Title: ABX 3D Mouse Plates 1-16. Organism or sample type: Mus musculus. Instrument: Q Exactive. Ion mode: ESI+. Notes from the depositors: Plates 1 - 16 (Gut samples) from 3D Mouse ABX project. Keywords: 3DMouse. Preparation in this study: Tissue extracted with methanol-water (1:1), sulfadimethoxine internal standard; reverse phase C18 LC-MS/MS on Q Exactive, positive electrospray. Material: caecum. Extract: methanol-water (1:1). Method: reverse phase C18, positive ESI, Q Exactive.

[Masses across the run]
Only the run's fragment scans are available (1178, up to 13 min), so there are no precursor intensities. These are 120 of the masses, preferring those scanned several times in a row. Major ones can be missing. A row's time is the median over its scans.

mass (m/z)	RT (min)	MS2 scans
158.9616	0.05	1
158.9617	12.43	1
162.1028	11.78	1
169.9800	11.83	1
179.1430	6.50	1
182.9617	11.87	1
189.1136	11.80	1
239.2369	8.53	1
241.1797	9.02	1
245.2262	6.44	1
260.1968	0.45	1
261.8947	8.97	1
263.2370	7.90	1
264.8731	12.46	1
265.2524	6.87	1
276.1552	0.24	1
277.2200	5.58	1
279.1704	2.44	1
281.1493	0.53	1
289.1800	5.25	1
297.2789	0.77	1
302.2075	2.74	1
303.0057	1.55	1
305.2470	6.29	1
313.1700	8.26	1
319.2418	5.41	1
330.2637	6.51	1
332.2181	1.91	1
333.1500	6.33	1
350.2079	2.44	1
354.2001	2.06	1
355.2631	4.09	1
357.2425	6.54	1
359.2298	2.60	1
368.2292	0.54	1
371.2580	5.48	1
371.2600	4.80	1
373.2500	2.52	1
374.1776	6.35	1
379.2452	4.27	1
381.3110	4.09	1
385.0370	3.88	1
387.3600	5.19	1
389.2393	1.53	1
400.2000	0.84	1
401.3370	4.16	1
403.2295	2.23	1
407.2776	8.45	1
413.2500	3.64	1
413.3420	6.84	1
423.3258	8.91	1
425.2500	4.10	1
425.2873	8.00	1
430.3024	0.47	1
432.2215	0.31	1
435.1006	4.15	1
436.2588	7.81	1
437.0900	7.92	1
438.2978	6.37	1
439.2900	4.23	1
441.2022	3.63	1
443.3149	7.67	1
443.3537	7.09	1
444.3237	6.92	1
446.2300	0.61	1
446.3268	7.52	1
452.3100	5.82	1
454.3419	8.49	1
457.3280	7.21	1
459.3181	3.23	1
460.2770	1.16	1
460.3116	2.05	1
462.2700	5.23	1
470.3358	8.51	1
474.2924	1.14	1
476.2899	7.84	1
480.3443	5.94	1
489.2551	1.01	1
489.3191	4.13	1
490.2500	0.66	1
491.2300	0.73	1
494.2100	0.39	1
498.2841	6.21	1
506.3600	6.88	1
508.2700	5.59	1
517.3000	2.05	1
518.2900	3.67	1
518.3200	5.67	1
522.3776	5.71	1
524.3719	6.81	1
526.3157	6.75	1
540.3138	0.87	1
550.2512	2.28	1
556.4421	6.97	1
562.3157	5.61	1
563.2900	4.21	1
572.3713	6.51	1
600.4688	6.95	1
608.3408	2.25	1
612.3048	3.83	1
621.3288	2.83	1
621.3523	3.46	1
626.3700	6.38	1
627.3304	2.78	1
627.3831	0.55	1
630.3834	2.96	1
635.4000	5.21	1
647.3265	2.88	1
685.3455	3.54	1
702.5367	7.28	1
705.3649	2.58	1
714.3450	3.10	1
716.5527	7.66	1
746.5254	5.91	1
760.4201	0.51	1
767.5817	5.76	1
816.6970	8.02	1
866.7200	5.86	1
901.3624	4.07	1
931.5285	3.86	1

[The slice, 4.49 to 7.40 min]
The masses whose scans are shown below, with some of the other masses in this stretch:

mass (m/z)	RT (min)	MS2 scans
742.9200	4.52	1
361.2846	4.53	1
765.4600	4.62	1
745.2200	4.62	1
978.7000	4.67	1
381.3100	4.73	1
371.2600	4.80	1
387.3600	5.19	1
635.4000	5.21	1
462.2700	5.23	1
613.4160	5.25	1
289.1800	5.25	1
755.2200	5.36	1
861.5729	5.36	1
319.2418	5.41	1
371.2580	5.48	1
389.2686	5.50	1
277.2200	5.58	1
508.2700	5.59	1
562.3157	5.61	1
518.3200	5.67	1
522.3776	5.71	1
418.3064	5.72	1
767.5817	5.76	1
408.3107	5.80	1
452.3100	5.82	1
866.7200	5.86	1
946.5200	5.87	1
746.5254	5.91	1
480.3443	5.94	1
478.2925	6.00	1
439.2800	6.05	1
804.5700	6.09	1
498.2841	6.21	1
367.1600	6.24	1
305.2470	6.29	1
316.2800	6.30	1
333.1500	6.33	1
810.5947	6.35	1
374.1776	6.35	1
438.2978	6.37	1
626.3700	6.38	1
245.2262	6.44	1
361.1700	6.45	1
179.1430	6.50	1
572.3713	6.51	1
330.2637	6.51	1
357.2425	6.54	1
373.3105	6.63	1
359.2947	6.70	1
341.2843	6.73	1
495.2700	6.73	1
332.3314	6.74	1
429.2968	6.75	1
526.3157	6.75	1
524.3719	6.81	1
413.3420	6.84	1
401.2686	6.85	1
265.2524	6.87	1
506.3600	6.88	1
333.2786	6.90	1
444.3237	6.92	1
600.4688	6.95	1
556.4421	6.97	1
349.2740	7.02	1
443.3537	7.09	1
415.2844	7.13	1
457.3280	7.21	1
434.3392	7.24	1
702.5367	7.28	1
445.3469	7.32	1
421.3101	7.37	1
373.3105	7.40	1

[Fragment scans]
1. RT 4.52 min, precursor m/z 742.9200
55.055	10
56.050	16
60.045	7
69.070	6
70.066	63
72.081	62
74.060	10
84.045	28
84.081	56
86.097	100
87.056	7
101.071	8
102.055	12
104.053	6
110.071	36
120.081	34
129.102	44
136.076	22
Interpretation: Small ions: 136.076 C8H10NO+, 129.102 C6H13N2O+, 120.081 C8H10N+, 110.071 C5H8N3+, 102.055 C4H8NO2+, 101.071 C4H9N2O+, 87.056 C3H7N2O+, 86.097 C5H12N+, 84.081 C5H10N+, 84.045 C4H6NO+, 74.060 C3H8NO+, 72.081 C4H10N+, 70.066 C4H8N+, 69.070 C5H9+, 60.045 C2H6NO+, 56.050 C3H6N+, 55.055 C4H7+. Commonly read as 136.076 (tyrosine immonium), 120.081 (phenylalanine immonium), 110.071 (histidine immonium), though other structures fit.

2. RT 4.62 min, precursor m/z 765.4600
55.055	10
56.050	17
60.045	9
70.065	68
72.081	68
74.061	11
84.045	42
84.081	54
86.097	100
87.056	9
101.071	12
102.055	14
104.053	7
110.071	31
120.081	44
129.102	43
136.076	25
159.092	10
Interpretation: Small ions: 159.092 C10H11N2+, 136.076 C8H10NO+, 129.102 C6H13N2O+, 120.081 C8H10N+, 110.071 C5H8N3+, 102.055 C4H8NO2+, 101.071 C4H9N2O+, 87.056 C3H7N2O+, 86.097 C5H12N+, 84.081 C5H10N+, 84.045 C4H6NO+, 74.061 C3H8NO+, 72.081 C4H10N+, 70.065 C4H8N+, 60.045 C2H6NO+, 56.050 C3H6N+, 55.055 C4H7+. Commonly read as 136.076 (tyrosine immonium), 120.081 (phenylalanine immonium), 110.071 (histidine immonium), though other structures fit.

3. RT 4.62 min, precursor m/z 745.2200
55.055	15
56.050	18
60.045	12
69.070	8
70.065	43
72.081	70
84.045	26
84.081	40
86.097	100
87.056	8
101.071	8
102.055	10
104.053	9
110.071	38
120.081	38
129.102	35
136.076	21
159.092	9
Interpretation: Tentative formulas, best first: C33H37N4O16+, score 0.09. Small ions: 159.092 C10H11N2+, 136.076 C8H10NO+, 129.102 C6H13N2O+, 120.081 C8H10N+, 110.071 C5H8N3+, 102.055 C4H8NO2+, 101.071 C4H9N2O+, 87.056 C3H7N2O+, 86.097 C5H12N+, 84.081 C5H10N+, 84.045 C4H6NO+, 72.081 C4H10N+, 70.065 C4H8N+, 69.070 C5H9+, 60.045 C2H6NO+, 56.050 C3H6N+, 55.055 C4H7+. Commonly read as 136.076 (tyrosine immonium), 120.081 (phenylalanine immonium), 110.071 (histidine immonium), though other structures fit.

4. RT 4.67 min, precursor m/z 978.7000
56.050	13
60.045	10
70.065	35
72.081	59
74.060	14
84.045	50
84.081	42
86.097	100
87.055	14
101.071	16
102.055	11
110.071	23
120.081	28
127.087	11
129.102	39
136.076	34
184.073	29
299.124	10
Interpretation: Small ions: 136.076 C8H10NO+, 129.102 C6H13N2O+, 127.087 C6H11N2O+, 120.081 C8H10N+, 110.071 C5H8N3+, 102.055 C4H8NO2+, 101.071 C4H9N2O+, 87.055 C3H7N2O+, 86.097 C5H12N+, 84.081 C5H10N+, 84.045 C4H6NO+, 74.060 C3H8NO+, 72.081 C4H10N+, 70.065 C4H8N+, 60.045 C2H6NO+, 56.050 C3H6N+. Commonly read as 136.076 (tyrosine immonium), 120.081 (phenylalanine immonium), 110.071 (histidine immonium), though other structures fit.

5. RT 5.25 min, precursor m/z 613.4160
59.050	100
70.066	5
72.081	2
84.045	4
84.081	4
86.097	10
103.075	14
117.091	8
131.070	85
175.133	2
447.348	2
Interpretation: The ion is C30H61O12+. Another ion of the same compound would help confirm this.
Peaks:
  131.070 = C6H11O3+
  117.091 = C6H13O2+
  103.075 = C5H11O2+
  59.050 = C3H7O+

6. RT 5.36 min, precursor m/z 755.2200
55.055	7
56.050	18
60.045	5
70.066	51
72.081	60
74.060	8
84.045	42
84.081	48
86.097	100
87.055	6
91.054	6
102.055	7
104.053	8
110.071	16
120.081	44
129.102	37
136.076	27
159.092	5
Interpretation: Small ions: 129.102 C6H13N2O+, 120.081 C8H10N+, 110.071 C5H8N3+, 102.055 C4H8NO2+, 91.054 C7H7+, 87.055 C3H7N2O+, 86.097 C5H12N+, 84.081 C5H10N+, 84.045 C4H6NO+, 74.060 C3H8NO+, 72.081 C4H10N+, 70.066 C4H8N+, 60.045 C2H6NO+, 56.050 C3H6N+, 55.055 C4H7+. Commonly read as 120.081 (phenylalanine immonium), 110.071 (histidine immonium), 86.097 (leucine or isoleucine immonium), though other structures fit.

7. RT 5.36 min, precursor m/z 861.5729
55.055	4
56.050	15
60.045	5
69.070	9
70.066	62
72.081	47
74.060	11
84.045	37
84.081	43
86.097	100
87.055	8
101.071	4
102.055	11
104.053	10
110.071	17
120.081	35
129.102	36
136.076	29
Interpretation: Small ions: 136.076 C8H10NO+, 129.102 C6H13N2O+, 120.081 C8H10N+, 110.071 C5H8N3+, 102.055 C4H8NO2+, 87.055 C3H7N2O+, 86.097 C5H12N+, 84.081 C5H10N+, 84.045 C4H6NO+, 74.060 C3H8NO+, 72.081 C4H10N+, 70.066 C4H8N+, 69.070 C5H9+, 56.050 C3H6N+. Commonly read as 136.076 (tyrosine immonium), 120.081 (phenylalanine immonium), 110.071 (histidine immonium), though other structures fit.

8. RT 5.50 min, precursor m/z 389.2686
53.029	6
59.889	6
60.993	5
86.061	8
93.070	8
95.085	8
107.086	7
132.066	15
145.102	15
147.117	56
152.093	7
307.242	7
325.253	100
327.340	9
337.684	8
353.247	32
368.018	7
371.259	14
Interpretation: The ion is C24H37O4+. Class: Steroids and steroid derivatives. A better scan would help confirm this.
Peaks:
  371.259 = C24H35O3+ (H2O lost)
  353.247 = C24H33O2+ (2 H2O lost)
  325.253 = C23H33O+ (CH2O2 + H2O lost)
  307.242 = C23H31+
  147.117 = C11H15+
  145.102 = C11H13+
  107.086 = C8H11+
  95.085 = C7H11+
  93.070 = C7H9+

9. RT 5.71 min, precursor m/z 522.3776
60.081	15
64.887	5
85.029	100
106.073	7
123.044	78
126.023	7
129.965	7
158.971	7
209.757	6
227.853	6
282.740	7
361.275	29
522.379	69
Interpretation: Ion C30H52NO6+, likely [M+H]+ of C30H51NO6; structure open. Class: Fatty Acyls.
Candidates for C30H51NO6 [M+H]+, with the chance of each:
  C[N+](C)(C)CC(CC(=O)[O-])OC(=O)CCCCCCCCCCCCCCCCc1cc(O)cc(O)c1 (in silico), p=18%
  CC(CCCCCCCCCCCCCCc1cc(O)cc(O)c1)C(=O)OC(CC(=O)[O-])C[N+](C)(C)C (in silico), p=3%
  none of these, p=79%
Peaks:
  522.379 = C30H52NO6+ precursor
  361.275 = C23H37O3+
  123.044 = C7H7O2+
  85.029 = C4H5O2+
  60.081 = C3H10N+

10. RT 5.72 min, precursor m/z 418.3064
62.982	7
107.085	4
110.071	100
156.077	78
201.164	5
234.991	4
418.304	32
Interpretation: Ion C24H40N3O3+, likely [M+H]+ of C24H39N3O3; structure open. Class: Carboxylic acids and derivatives.
Peaks:
  418.304 = C24H40N3O3+ precursor
  201.164 = C15H21+
  156.077 = C6H10N3O2+
  110.071 = C5H8N3+
  107.085 = C8H11+

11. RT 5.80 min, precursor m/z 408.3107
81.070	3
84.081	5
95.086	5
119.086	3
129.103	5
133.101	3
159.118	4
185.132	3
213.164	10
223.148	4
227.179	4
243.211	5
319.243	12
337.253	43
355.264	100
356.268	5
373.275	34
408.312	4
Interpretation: The ion is C24H42NO4+. Class: Steroids and steroid derivatives.
Peaks:
  408.312 = C24H42NO4+ precursor
  373.275 = C24H37O3+ (H2O + NH3 lost)
  355.264 = C24H35O2+ (2 H2O + NH3 lost)
  337.253 = C24H33O+
  319.243 = C24H31+
  243.211 = C18H27+
  223.148 = C17H19+
  213.164 = C16H21+
  95.086 = C7H11+

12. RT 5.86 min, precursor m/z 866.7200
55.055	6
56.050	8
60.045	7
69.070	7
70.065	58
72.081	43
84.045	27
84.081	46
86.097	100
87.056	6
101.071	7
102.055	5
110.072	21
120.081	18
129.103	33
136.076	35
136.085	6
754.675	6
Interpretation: Best ion formula, uncertain: C46H92N9O6+. Another ion of the same compound would help confirm this.
Peaks:
  136.076 = C8H10NO+
  129.103 = C6H13N2O+
  120.081 = C8H10N+
  110.072 = C5H8N3+
  102.055 = C4H8NO2+
  101.071 = C4H9N2O+
  87.056 = C3H7N2O+
  86.097 = C5H12N+
  84.081 = C5H10N+
  84.045 = C4H6NO+
  72.081 = C4H10N+
  70.065 = C4H8N+
  69.070 = C5H9+
  60.045 = C2H6NO+
  56.050 = C3H6N+
  55.055 = C4H7+

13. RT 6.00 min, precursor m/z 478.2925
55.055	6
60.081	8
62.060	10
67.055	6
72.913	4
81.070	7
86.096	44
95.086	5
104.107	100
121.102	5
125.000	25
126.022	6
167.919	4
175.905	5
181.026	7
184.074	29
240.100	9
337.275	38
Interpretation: The ion is C23H45NO7P+. Class: Glycerophospholipids.
Peaks:
  337.275 = C21H37O3+
  240.100 = C8H19NO5P+
  184.074 = C5H15NO4P+
  181.026 = C5H10O5P+
  125.000 = C2H6O4P+
  121.102 = C9H13+
  104.107 = C5H14NO+
  95.086 = C7H11+
  86.096 = C5H12N+
  81.070 = C6H9+
  67.055 = C5H7+
  62.060 = C2H8NO+
  60.081 = C3H10N+
  55.055 = C4H7+

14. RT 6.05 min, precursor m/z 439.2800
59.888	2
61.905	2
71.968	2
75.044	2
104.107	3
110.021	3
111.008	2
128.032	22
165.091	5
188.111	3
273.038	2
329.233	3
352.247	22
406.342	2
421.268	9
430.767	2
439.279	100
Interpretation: Ion C21H40N2NaO6+, likely [M+Na]+ of C21H40N2O6; structure open. Class: Carboxylic acids and derivatives.
Candidates for C21H40N2O6 [M+Na]+, with the chance of each:
  CCCCCCCCCCCCCC(O)CC(=O)NCC(=O)NC(CO)C(=O)O (in silico), p=7%
  CC(C)CCCCCCCCCCC(O)CC(=O)NCC(=O)NC(CO)C(=O)O (in silico), p=5%
  none of these, p=88%
Peaks:
  439.279 = C21H40N2NaO6+ precursor
  421.268 = C21H38N2NaO5+ (H2O lost)
  352.247 = C18H35NNaO4+ (C3H5NO2 lost)
  329.233 = C18H33O5+
  165.091 = C10H13O2+
  128.032 = C3H7NNaO3+
  111.008 = C5H3O3+
  110.021 = C3H5NNaO2+
  104.107 = C5H14NO+
  75.044 = C3H7O2+

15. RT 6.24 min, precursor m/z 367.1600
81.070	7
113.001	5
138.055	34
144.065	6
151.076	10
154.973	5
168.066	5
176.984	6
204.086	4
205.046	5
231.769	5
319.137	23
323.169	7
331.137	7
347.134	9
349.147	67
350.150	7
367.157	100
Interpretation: Small ions: 144.065 C6H10NO3+, 138.055 C7H8NO2+, 81.070 C6H9+.

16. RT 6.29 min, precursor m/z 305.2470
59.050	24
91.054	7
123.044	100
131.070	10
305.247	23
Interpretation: Ion C20H33O2+, likely [M+H]+ of C20H32O2; structure open.
Candidates for C20H32O2 [M+H]+, with the chance of each:
  tridecyl benzoate, CCCCCCCCCCCCCOC(=O)c1ccccc1, p=33%
  4-[(Z)-tetradec-8-enyl]benzene-1,2-diol, CCCCCC=CCCCCCCCc1ccc(O)c(O)c1, p=10%
  11-methyldodecyl benzoate, CC(C)CCCCCCCCCCOC(=O)c1ccccc1, p=8%
  none of these, p=49%
Peaks:
  305.247 = C20H33O2+ precursor
  123.044 = C7H7O2+
  91.054 = C7H7+
  59.050 = C3H7O+

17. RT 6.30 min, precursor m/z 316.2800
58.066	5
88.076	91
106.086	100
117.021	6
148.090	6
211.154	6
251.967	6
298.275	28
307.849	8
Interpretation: Small ions: 106.086 C4H12NO2+, 88.076 C4H10NO+, 58.066 C3H8N+.

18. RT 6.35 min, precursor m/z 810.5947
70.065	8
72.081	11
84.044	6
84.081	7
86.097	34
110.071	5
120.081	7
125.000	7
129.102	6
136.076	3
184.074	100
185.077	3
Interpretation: Small ions: 129.102 C6H13N2O+, 120.081 C8H10N+, 110.071 C5H8N3+, 86.097 C5H12N+, 84.081 C5H10N+, 84.044 C4H6NO+, 72.081 C4H10N+, 70.065 C4H8N+.

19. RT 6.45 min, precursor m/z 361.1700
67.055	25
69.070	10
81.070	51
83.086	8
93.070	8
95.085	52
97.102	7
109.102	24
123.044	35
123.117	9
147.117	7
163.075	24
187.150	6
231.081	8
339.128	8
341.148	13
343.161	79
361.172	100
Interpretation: Tentative formulas, best first: C13H29O11+, score 0.75. If right, neutral C13H28O11, [M+H]+. If C13H29O11+: fragments: 343.161 C13H27O10+, 163.075 C10H11O2+, 147.117 C11H15+, 123.117 C9H15+, 123.044 C7H7O2+, 109.102 C8H13+, 97.102 C7H13+, 95.085 C7H11+, 93.070 C7H9+, 83.086 C6H11+, 81.070 C6H9+, 69.070 C5H9+, 67.055 C5H7+.

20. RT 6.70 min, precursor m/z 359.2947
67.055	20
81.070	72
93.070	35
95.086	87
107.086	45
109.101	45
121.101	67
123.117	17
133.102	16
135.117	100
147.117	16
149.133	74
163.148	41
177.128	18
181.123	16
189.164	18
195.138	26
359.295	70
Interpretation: Neutral formula C24H40O3 ([M+H-H2O]+); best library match Lithocholic acid, SMILES CC(CCC(=O)O)C1CCC2C3CCC4CC(O)CCC4(C)C3CCC12C. Belongs to Steroids and steroid derivatives.
Peaks:
  359.295 = C24H39O2+ precursor
  195.138 = C12H19O2+
  189.164 = C14H21+
  181.123 = C11H17O2+
  177.128 = C12H17O+
  163.148 = C12H19+
  149.133 = C11H17+
  147.117 = C11H15+
  135.117 = C10H15+
  133.102 = C10H13+
  123.117 = C9H15+
  121.101 = C9H13+
  109.101 = C8H13+
  107.086 = C8H11+
  95.086 = C7H11+
  93.070 = C7H9+
  81.070 = C6H9+
  67.055 = C5H7+

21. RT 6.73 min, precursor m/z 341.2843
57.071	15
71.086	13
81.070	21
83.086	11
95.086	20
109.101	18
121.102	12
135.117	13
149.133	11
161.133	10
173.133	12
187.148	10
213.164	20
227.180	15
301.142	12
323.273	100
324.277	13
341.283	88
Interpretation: Appears at about the same time as scan 20, and the two masses fit one molecule, C24H40O3, as [M+H-H2O]+ there and [M+H-2H2O]+ here. So this ion is probably C24H37O+.
Peaks:
  341.283 = C24H37O+ precursor
  323.273 = C24H35+ (H2O lost)
  227.180 = C17H23+
  213.164 = C16H21+
  187.148 = C14H19+
  173.133 = C13H17+
  161.133 = C12H17+
  149.133 = C11H17+
  135.117 = C10H15+
  121.102 = C9H13+
  109.101 = C8H13+
  95.086 = C7H11+
  83.086 = C6H11+
  81.070 = C6H9+
  71.086 = C5H11+
  57.071 = C4H9+

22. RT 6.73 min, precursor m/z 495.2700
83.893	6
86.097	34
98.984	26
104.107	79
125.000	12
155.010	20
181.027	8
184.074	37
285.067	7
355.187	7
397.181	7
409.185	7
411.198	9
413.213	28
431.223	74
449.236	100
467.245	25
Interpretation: Small ions: 104.107 C5H14NO+, 86.097 C5H12N+. Commonly read as 104.107 (choline), though other structures fit.

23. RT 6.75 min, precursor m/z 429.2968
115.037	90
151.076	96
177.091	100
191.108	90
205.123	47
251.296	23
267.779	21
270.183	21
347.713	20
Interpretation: Tentative formulas, best first: C25H42NaO4+, score 0.26. Small ions: 151.076 C9H11O2+.

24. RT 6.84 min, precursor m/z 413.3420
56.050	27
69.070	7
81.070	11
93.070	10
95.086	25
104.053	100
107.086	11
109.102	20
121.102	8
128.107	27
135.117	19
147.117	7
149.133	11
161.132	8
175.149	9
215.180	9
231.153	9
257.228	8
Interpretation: Small ions: 161.132 C12H17+, 149.133 C11H17+, 147.117 C11H15+, 135.117 C10H15+, 128.107 C7H14NO+, 121.102 C9H13+, 109.102 C8H13+, 107.086 C8H11+, 95.086 C7H11+, 93.070 C7H9+, 81.070 C6H9+, 69.070 C5H9+, 56.050 C3H6N+.

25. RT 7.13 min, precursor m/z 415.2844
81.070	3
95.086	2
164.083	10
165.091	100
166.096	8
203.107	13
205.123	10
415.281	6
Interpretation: [M+H]+ of C26H38O4; best candidate, uncertain: 11'-Carboxy-alpha-tocotrienol, CC(=CCCC1(C)CCc2c(C)c(O)c(C)c(C)c2O1)CCC=C(C)CCC(=O)O. Class: Prenol lipids.
Candidates for C26H38O4 [M+H]+, with the chance of each:
  11'-Carboxy-alpha-tocotrienol, CC(=CCCC1(C)CCc2c(C)c(O)c(C)c(C)c2O1)CCC=C(C)CCC(=O)O, p=52%
  none of these, p=48%
Peaks:
  415.281 = C26H39O4+ precursor
  205.123 = C13H17O2+
  203.107 = C13H15O2+
  165.091 = C10H13O2+
  164.083 = C10H12O2+•

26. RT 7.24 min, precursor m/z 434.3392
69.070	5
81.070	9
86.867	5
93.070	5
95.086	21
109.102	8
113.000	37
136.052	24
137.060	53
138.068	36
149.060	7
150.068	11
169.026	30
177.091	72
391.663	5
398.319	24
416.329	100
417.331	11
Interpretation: Tentative formulas, best first: C23H49NO4P+, score 0.38; C25H44N3O3+, score 0.10. Losses from the precursor: H2O to 416.329, 2 H2O to 398.319. Small ions: 137.060 C8H9O2+, 109.102 C8H13+, 95.086 C7H11+, 93.070 C7H9+, 81.070 C6H9+, 69.070 C5H9+.

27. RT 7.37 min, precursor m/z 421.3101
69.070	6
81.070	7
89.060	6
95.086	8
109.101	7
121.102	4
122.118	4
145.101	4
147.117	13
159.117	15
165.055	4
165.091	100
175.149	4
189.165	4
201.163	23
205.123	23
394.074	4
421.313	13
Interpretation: The ion is C29H41O2+.
Candidates, with the chance of each:
  CC(C)=CCCC(C)=CC=CC(C)=CC=CC1(C)CCc2c(C)c(O)c(C)c(C)c2O1 as [M+H]+, p=15%
  COc1cc(C)c(OC)c(CC=C(C)CC(O)C=C(C)CCC=C(C)C(O)CC=C(C)C)c1 as [M+H-2H2O]+ (in silico), p=8%
  none of these, p=77%
Peaks:
  421.313 = C29H41O2+ precursor
  205.123 = C13H17O2+
  201.163 = C15H21+
  165.091 = C10H13O2+
  159.117 = C12H15+
  147.117 = C11H15+
  109.101 = C8H13+
  95.086 = C7H11+
  81.070 = C6H9+
  69.070 = C5H9+

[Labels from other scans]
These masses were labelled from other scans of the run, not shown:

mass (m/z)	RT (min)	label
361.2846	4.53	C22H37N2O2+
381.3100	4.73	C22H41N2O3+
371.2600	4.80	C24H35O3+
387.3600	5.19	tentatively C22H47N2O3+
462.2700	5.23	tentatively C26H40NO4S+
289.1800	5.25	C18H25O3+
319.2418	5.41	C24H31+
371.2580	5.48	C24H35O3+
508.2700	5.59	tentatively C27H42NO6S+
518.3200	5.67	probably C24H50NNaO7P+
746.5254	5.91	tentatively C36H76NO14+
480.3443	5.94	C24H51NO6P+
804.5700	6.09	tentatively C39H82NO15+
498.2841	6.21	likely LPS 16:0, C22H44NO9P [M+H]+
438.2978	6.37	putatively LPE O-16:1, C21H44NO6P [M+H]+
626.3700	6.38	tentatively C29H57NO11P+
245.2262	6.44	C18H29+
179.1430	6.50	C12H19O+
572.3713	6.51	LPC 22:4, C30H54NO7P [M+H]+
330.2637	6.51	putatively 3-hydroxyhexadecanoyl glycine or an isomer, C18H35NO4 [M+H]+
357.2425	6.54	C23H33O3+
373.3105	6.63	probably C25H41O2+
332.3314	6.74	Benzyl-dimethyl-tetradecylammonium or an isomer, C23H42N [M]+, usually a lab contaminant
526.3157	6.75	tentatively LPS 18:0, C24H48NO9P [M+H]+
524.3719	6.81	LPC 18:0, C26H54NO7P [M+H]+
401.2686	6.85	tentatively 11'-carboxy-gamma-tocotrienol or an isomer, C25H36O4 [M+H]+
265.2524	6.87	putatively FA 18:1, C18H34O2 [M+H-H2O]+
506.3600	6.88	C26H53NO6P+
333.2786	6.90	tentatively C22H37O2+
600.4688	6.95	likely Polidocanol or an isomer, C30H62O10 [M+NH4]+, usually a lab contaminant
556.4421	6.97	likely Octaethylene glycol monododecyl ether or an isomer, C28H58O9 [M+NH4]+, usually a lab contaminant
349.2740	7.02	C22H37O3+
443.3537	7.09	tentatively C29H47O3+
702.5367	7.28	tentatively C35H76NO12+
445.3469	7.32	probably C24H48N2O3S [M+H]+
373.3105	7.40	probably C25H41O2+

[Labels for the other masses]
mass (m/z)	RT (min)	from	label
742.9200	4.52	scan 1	unknown
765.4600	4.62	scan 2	unknown
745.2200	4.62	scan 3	unknown
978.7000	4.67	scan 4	unknown
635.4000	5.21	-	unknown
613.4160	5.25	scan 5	probably C30H61O12+
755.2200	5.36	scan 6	unknown
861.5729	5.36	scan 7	unknown
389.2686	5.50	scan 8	probably C24H37O4+
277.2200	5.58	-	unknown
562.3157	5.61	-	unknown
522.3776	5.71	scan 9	probably C30H51NO6 [M+H]+
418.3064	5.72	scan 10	probably C24H39N3O3 [M+H]+
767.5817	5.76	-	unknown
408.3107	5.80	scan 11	C24H42NO4+
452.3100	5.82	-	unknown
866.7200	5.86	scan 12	tentatively C46H92N9O6+
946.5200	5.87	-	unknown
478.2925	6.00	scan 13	C23H45NO7P+
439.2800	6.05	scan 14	probably C21H40N2O6 [M+Na]+
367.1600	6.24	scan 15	unknown
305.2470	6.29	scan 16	probably C20H32O2 [M+H]+
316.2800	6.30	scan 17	unknown
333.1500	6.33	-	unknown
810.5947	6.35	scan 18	unknown
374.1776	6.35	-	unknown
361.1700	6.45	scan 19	unknown
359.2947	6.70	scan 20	putatively Lithocholic acid, C24H40O3 [M+H-H2O]+
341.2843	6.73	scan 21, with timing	probably [M+H-2H2O]+ of the molecule that gives 359.2947 (putatively Lithocholic acid)
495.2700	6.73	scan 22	unknown
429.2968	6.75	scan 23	unknown
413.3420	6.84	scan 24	unknown
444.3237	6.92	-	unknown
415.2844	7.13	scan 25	tentatively 11'-Carboxy-alpha-tocotrienol, C26H38O4 [M+H]+
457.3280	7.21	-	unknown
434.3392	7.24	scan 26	unknown
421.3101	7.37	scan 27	C29H41O2+

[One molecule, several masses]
- At 6.70 min, 2 masses probably come from one molecule, putatively Lithocholic acid (C24H40O3): 359.2947 [M+H-H2O]+ and 341.2843 [M+H-2H2O]+.